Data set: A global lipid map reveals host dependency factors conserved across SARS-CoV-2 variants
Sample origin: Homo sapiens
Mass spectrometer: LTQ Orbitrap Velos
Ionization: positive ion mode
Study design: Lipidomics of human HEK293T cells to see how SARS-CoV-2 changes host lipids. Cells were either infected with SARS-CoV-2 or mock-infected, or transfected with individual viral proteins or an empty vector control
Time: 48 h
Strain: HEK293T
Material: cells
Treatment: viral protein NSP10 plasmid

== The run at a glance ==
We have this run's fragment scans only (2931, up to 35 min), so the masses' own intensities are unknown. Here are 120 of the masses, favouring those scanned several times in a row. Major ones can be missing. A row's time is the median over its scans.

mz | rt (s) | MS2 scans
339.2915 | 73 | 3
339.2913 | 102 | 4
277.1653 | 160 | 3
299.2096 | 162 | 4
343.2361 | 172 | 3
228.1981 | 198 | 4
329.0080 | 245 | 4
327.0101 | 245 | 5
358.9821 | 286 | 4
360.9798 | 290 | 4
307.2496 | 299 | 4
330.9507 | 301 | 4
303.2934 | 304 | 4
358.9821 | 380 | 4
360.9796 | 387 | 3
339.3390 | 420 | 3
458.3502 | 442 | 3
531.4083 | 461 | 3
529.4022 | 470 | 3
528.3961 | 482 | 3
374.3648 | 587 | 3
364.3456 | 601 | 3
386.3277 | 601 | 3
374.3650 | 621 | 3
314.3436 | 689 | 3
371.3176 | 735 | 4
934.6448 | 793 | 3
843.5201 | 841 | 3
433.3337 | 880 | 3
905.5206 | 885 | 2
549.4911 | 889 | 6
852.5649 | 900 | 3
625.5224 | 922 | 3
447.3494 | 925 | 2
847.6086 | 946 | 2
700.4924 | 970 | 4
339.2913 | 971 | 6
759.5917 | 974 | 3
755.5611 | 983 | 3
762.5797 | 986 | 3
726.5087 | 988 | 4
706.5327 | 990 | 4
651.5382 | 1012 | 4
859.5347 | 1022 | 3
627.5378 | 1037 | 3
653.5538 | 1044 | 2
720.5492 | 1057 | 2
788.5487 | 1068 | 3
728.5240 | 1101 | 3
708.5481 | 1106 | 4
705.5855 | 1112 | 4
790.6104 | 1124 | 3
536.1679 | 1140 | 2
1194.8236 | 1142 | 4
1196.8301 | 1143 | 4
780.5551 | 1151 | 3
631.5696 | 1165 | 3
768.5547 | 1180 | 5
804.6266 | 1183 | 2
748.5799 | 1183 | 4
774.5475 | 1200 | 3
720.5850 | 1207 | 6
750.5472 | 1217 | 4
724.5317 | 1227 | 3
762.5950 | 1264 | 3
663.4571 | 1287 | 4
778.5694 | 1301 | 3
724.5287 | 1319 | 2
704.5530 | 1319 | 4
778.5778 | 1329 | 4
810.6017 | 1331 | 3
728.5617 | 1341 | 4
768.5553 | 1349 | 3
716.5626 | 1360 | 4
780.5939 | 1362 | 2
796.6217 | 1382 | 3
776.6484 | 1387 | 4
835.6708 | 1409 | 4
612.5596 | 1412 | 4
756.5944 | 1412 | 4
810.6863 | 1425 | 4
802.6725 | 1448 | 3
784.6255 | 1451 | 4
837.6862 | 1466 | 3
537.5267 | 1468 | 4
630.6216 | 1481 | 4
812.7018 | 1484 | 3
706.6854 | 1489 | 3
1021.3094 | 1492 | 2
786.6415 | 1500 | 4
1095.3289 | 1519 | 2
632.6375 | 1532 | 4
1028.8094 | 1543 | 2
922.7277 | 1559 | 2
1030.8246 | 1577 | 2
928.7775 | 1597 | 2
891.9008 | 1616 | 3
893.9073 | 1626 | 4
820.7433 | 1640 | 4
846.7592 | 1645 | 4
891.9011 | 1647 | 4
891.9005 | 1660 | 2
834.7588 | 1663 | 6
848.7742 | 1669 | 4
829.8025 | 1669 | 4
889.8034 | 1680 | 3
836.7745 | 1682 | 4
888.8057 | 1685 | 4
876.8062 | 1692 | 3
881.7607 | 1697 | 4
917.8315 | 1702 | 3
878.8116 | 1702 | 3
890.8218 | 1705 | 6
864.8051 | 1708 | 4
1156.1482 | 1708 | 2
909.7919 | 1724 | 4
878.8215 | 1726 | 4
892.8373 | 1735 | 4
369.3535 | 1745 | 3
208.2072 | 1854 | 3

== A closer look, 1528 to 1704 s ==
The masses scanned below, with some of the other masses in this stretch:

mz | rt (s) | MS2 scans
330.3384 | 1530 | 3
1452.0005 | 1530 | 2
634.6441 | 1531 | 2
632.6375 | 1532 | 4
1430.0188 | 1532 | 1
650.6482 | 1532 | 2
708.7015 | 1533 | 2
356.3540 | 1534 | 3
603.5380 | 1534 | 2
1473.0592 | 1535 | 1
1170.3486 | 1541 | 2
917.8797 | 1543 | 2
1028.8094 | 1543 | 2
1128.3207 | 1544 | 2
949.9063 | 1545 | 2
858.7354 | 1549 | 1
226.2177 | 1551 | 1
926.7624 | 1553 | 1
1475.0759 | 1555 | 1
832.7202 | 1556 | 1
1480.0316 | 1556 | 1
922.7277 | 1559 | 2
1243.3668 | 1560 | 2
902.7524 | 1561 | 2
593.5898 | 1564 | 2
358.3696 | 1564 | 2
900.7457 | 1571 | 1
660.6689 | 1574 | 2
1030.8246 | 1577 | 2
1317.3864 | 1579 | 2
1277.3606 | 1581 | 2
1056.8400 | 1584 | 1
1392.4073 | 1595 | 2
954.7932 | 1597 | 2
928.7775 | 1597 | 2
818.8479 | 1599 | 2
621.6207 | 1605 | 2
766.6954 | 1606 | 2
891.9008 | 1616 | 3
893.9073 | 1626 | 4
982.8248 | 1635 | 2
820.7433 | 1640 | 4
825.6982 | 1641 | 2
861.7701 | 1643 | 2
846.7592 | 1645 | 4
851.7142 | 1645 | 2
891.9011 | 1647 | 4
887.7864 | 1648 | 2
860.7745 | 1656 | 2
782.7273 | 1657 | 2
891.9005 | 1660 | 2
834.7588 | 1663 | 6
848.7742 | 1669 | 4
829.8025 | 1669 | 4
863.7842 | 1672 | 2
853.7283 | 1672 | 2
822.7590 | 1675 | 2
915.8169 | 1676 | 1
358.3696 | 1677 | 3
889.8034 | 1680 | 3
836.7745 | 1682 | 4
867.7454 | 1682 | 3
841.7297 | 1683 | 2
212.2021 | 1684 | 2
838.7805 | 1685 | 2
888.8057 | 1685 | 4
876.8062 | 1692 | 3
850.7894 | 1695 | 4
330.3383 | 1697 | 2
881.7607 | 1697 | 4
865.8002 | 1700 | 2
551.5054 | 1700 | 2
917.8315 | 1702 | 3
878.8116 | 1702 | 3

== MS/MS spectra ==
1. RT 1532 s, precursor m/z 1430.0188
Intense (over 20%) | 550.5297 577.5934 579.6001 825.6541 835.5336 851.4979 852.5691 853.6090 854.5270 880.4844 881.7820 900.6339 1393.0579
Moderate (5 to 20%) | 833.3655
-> Best ion formula, uncertain: C79H147O17P2+. Another ion of the same compound would help confirm this. Some main peaks are unassigned, so the spectrum may be mixed.

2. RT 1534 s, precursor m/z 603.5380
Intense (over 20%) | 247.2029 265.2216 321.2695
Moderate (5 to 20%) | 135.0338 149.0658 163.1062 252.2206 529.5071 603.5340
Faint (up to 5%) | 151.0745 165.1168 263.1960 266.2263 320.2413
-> Ion formula C39H71O4+; adduct and structure open. A better scan would help confirm this. Some main peaks are unassigned, so the spectrum may be mixed.

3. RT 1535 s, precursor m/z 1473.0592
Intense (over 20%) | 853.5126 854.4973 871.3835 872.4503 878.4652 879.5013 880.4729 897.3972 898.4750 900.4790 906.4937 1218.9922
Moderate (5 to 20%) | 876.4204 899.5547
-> Best ion formula, uncertain: C81H152NO17P2+. A better scan would help confirm this. Some main peaks are unassigned, so the spectrum may be mixed.

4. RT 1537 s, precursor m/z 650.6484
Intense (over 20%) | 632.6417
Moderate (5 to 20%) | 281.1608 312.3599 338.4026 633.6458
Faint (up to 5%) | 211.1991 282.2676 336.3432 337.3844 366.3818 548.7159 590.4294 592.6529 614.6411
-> Ion formula C42H84NO3+; adduct and structure open. A better scan would help confirm this.

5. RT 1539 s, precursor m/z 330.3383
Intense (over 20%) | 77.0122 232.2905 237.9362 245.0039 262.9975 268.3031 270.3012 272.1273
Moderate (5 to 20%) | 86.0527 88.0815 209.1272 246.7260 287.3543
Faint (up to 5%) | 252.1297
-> Best ion formula, uncertain: C20H44NO2+. Some main peaks are unassigned, so the spectrum may be mixed.

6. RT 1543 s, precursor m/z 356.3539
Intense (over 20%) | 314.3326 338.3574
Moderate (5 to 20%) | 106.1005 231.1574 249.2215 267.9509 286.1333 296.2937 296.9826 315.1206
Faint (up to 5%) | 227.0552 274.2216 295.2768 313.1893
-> Ion formula C22H46NO2+; adduct and structure open. A better scan would help confirm this. Some main peaks are unassigned, so the spectrum may be mixed.

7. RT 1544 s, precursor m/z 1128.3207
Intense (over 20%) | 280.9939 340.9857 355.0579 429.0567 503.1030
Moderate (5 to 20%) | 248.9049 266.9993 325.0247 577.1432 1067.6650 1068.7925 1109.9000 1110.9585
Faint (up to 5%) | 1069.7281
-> Likely siloxane background ion. A better scan would help confirm this. (p = 0.93)

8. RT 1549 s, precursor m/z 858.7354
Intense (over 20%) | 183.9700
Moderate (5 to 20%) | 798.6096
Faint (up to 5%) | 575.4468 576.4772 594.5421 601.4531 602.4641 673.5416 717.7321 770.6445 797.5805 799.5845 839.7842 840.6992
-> Best ion formula, uncertain: C50H101NO7P+. A better scan would help confirm this. Some main peaks are unassigned, so the spectrum may be mixed.

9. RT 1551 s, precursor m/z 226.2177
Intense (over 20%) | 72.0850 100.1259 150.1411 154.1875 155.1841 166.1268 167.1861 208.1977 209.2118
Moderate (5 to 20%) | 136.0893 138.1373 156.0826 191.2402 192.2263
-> Best ion formula, uncertain: C14H28NO+. Some main peaks are unassigned, so the spectrum may be mixed.

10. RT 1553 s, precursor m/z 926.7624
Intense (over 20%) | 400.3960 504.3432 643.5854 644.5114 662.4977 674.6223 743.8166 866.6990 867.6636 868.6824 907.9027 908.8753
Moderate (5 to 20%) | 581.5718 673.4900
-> Best ion formula, uncertain: C54H105NO8P+. Another ion of the same compound would help confirm this.

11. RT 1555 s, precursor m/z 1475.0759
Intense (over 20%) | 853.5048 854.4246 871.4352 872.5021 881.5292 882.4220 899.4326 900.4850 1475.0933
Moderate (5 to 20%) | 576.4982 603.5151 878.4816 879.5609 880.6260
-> Best ion formula, uncertain: C81H154NO17P2+. Some main peaks are unassigned, so the spectrum may be mixed.

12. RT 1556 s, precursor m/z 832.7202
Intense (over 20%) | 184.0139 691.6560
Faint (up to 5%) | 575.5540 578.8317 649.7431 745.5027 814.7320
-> Best ion formula, uncertain: C48H99NO7P+. A better scan would help confirm this. (p = 0.70)

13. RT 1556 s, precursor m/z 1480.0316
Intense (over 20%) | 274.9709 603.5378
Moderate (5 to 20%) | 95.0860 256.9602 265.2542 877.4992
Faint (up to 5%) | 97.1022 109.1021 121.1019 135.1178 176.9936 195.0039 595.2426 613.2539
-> Likely formula C81H150O17P2 ([M+Na]+, ion C81H150NaO17P2+). (p = 0.73).
Peak formulas, by exact mass:
  95.0860: C7H11+
  256.9602: C3H8NaO8P2+
  265.2542: C18H33O+
  274.9709: C3H10NaO9P2+

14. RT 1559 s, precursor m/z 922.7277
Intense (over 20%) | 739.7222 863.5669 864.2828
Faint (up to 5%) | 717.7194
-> Best ion formula, uncertain: C52H102NNaO8P+. Another ion of the same compound would help confirm this. Some main peaks are unassigned, so the spectrum may be mixed.

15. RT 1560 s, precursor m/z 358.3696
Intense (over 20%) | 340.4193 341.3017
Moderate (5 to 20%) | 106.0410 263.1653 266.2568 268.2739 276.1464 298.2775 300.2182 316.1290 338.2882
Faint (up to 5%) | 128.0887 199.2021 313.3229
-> Best ion formula, uncertain: C22H48NO2+. Some main peaks are unassigned, so the spectrum may be mixed.

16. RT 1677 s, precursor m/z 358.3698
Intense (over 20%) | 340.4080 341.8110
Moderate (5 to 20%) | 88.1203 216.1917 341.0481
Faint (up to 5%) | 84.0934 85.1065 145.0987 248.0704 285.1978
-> Best ion formula, uncertain: C22H48NO2+. Some main peaks are unassigned, so the spectrum may be mixed.

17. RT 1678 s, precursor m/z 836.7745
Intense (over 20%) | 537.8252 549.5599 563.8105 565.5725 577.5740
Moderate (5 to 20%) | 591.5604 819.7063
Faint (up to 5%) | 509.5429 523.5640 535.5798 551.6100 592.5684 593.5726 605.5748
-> Best ion formula, uncertain: C52H102NO6+. Some main peaks are unassigned, so the spectrum may be mixed.

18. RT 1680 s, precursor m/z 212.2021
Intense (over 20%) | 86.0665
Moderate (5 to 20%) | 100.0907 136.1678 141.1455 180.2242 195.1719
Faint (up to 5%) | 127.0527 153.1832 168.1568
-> Best ion formula, uncertain: C13H26NO+. Some main peaks are unassigned, so the spectrum may be mixed.

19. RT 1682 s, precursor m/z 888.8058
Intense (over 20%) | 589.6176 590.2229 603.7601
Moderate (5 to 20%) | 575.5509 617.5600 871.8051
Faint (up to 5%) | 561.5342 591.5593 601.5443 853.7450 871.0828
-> Best ion formula, uncertain: C56H106NO6+.

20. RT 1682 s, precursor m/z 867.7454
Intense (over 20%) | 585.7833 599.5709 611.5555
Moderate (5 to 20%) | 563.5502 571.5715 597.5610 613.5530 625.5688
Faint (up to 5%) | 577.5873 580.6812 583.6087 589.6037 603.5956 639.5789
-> Ion formula C54H100NaO6+; adduct and structure open. A better scan would help confirm this.

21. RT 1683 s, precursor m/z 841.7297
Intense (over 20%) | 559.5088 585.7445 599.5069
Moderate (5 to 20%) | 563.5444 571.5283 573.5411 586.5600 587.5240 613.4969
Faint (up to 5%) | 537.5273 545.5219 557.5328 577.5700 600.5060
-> Ion formula C52H98NaO6+; adduct and structure open. A better scan would help confirm this.

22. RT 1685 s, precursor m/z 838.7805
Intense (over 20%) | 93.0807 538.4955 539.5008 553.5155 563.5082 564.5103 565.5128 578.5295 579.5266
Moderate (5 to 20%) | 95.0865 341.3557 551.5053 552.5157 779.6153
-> Best ion formula, uncertain: C52H102NO6+. The selected precursor is its M+2 isotope peak.

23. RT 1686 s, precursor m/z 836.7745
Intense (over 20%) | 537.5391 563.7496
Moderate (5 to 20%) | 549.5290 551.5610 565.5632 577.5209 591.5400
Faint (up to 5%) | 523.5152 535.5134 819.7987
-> Best ion formula, uncertain: C52H102NO6+. A better scan would help confirm this.

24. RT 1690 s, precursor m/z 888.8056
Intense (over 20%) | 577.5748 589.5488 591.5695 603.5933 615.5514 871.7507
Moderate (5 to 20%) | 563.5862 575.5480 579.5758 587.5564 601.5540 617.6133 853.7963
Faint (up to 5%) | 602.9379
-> Best ion formula, uncertain: C56H106NO6+.

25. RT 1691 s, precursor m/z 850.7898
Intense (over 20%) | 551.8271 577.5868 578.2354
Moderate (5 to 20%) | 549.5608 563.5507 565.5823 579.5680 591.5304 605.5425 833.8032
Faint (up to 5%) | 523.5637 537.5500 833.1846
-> Best ion formula, uncertain: C53H104NO6+. Some main peaks are unassigned, so the spectrum may be mixed.

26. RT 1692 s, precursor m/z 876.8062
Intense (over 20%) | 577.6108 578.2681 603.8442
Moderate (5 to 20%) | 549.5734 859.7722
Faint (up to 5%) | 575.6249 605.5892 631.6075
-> Best ion formula, uncertain: C55H106NO6+. Some main peaks are unassigned, so the spectrum may be mixed.

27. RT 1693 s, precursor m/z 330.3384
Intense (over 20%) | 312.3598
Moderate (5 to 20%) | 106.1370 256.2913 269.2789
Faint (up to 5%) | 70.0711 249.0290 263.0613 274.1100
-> Best ion formula, uncertain: C20H44NO2+. Some main peaks are unassigned, so the spectrum may be mixed.

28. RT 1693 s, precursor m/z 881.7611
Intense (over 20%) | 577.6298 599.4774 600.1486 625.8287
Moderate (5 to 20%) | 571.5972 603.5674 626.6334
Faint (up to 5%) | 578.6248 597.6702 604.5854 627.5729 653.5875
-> Ion formula C55H102NaO6+; adduct and structure open. A better scan would help confirm this. Some main peaks are unassigned, so the spectrum may be mixed.

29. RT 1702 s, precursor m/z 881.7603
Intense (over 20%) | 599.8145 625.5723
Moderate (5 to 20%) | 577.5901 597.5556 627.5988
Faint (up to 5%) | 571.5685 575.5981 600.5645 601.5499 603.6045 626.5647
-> Ion formula C55H102NaO6+; adduct and structure open. A better scan would help confirm this. Some main peaks are unassigned, so the spectrum may be mixed.

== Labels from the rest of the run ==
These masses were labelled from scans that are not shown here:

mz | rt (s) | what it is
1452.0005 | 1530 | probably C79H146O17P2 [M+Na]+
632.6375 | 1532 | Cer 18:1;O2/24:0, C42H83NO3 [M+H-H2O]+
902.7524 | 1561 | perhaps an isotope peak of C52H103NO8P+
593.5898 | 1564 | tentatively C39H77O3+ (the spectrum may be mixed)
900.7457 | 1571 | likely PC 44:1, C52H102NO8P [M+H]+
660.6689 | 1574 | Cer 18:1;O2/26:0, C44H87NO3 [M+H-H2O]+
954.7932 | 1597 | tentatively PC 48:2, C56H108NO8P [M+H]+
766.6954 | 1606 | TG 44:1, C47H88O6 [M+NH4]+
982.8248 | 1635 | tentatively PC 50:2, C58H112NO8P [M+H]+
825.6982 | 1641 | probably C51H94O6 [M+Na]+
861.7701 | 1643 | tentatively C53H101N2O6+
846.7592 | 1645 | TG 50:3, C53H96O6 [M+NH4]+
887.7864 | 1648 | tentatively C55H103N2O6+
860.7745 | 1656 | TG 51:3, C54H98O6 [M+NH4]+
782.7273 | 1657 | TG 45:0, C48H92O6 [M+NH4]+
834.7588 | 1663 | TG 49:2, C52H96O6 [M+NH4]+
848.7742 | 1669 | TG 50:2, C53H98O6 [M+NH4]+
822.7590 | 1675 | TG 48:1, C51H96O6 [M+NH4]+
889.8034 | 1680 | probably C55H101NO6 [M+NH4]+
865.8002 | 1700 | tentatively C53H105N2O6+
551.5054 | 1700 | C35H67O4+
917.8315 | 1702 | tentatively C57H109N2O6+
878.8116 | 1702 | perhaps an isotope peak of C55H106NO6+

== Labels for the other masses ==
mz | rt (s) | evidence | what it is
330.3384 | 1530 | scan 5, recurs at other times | tentatively C20H44NO2+ (the spectrum may be mixed) (perhaps background, or a peak's tail)
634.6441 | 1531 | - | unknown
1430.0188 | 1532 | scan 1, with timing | probably [M+H]+ of the molecule that gives 1452.0005 (C79H146O17P2)
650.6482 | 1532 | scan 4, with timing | probably [M+H]+ of the molecule that gives 632.6375 (Cer 18:1;O2/24:0)
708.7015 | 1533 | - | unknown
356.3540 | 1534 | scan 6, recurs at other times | probably C22H46NO2+ (the spectrum may be mixed) (perhaps background, or a peak's tail)
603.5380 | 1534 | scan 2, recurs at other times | probably C39H71O4+ (the spectrum may be mixed) (perhaps background, or a peak's tail)
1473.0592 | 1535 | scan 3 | tentatively C81H152NO17P2+ (the spectrum may be mixed)
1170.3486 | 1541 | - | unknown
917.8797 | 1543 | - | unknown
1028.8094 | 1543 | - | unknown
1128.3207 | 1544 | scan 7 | probably a siloxane background ion
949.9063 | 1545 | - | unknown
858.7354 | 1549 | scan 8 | tentatively C50H101NO7P+ (the spectrum may be mixed)
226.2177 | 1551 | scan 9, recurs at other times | tentatively C14H28NO+ (the spectrum may be mixed) (perhaps background, or a peak's tail)
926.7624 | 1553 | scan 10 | tentatively C54H105NO8P+
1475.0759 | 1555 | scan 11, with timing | probably [M+NH4]+ of the molecule that gives 1480.0316 (C81H150O17P2)
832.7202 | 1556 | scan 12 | tentatively C48H99NO7P+
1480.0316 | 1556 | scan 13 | probably C81H150O17P2 [M+Na]+
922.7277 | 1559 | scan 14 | tentatively C52H102NNaO8P+ (the spectrum may be mixed)
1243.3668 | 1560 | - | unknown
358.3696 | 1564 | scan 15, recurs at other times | tentatively C22H48NO2+ (the spectrum may be mixed) (perhaps background, or a peak's tail)
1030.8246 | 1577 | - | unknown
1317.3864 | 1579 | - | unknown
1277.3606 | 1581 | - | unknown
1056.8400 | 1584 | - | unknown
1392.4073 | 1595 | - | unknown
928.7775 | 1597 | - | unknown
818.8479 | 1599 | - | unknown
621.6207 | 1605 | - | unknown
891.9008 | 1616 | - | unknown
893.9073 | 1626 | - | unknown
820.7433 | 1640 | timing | probably [M+NH4]+ of the molecule that gives 825.6982 (C51H94O6)
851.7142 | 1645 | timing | probably [M+Na]+ of the molecule that gives 846.7592 (TG 50:3)
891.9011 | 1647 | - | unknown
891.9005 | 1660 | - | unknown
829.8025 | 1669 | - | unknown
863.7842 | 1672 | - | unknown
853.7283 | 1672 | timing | probably [M+Na]+ of the molecule that gives 848.7742 (TG 50:2)
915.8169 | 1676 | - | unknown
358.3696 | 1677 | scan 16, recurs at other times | tentatively C22H48NO2+ (the spectrum may be mixed) (perhaps background, or a peak's tail)
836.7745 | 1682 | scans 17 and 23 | tentatively C52H102NO6+ (the spectrum may be mixed)
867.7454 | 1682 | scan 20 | probably C54H100NaO6+
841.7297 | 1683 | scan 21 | probably C52H98NaO6+
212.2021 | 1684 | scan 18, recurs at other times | tentatively C13H26NO+ (the spectrum may be mixed) (perhaps background, or a peak's tail)
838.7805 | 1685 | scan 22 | perhaps an isotope peak of C52H102NO6+
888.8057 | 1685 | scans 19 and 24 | tentatively C56H106NO6+
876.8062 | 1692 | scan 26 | tentatively C55H106NO6+ (the spectrum may be mixed)
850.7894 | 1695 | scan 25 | tentatively C53H104NO6+ (the spectrum may be mixed)
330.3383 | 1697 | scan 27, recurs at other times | tentatively C20H44NO2+ (the spectrum may be mixed) (perhaps background, or a peak's tail)
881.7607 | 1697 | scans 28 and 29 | probably C55H102NaO6+ (the spectrum may be mixed)

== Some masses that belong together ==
- At 1530 s, 2 masses probably come from one molecule, C79H146O17P2: 1452.0005 [M+Na]+ and 1430.0188 [M+H]+.
- At 1532 s, 2 masses probably come from one molecule, Cer 18:1;O2/24:0 (C42H83NO3): 632.6375 [M+H-H2O]+ and 650.6482 [M+H]+.
- At 1556 s, 2 masses probably come from one molecule, C81H150O17P2: 1480.0316 [M+Na]+ and 1475.0759 [M+NH4]+.
- At 1641 s, 2 masses probably come from one molecule, C51H94O6: 825.6982 [M+Na]+ and 820.7433 [M+NH4]+.
- At 1645 s, 2 masses probably come from one molecule, TG 50:3 (C53H96O6): 846.7592 [M+NH4]+ and 851.7142 [M+Na]+.
- At 1669 s, 2 masses probably come from one molecule, TG 50:2 (C53H98O6): 848.7742 [M+NH4]+ and 853.7283 [M+Na]+.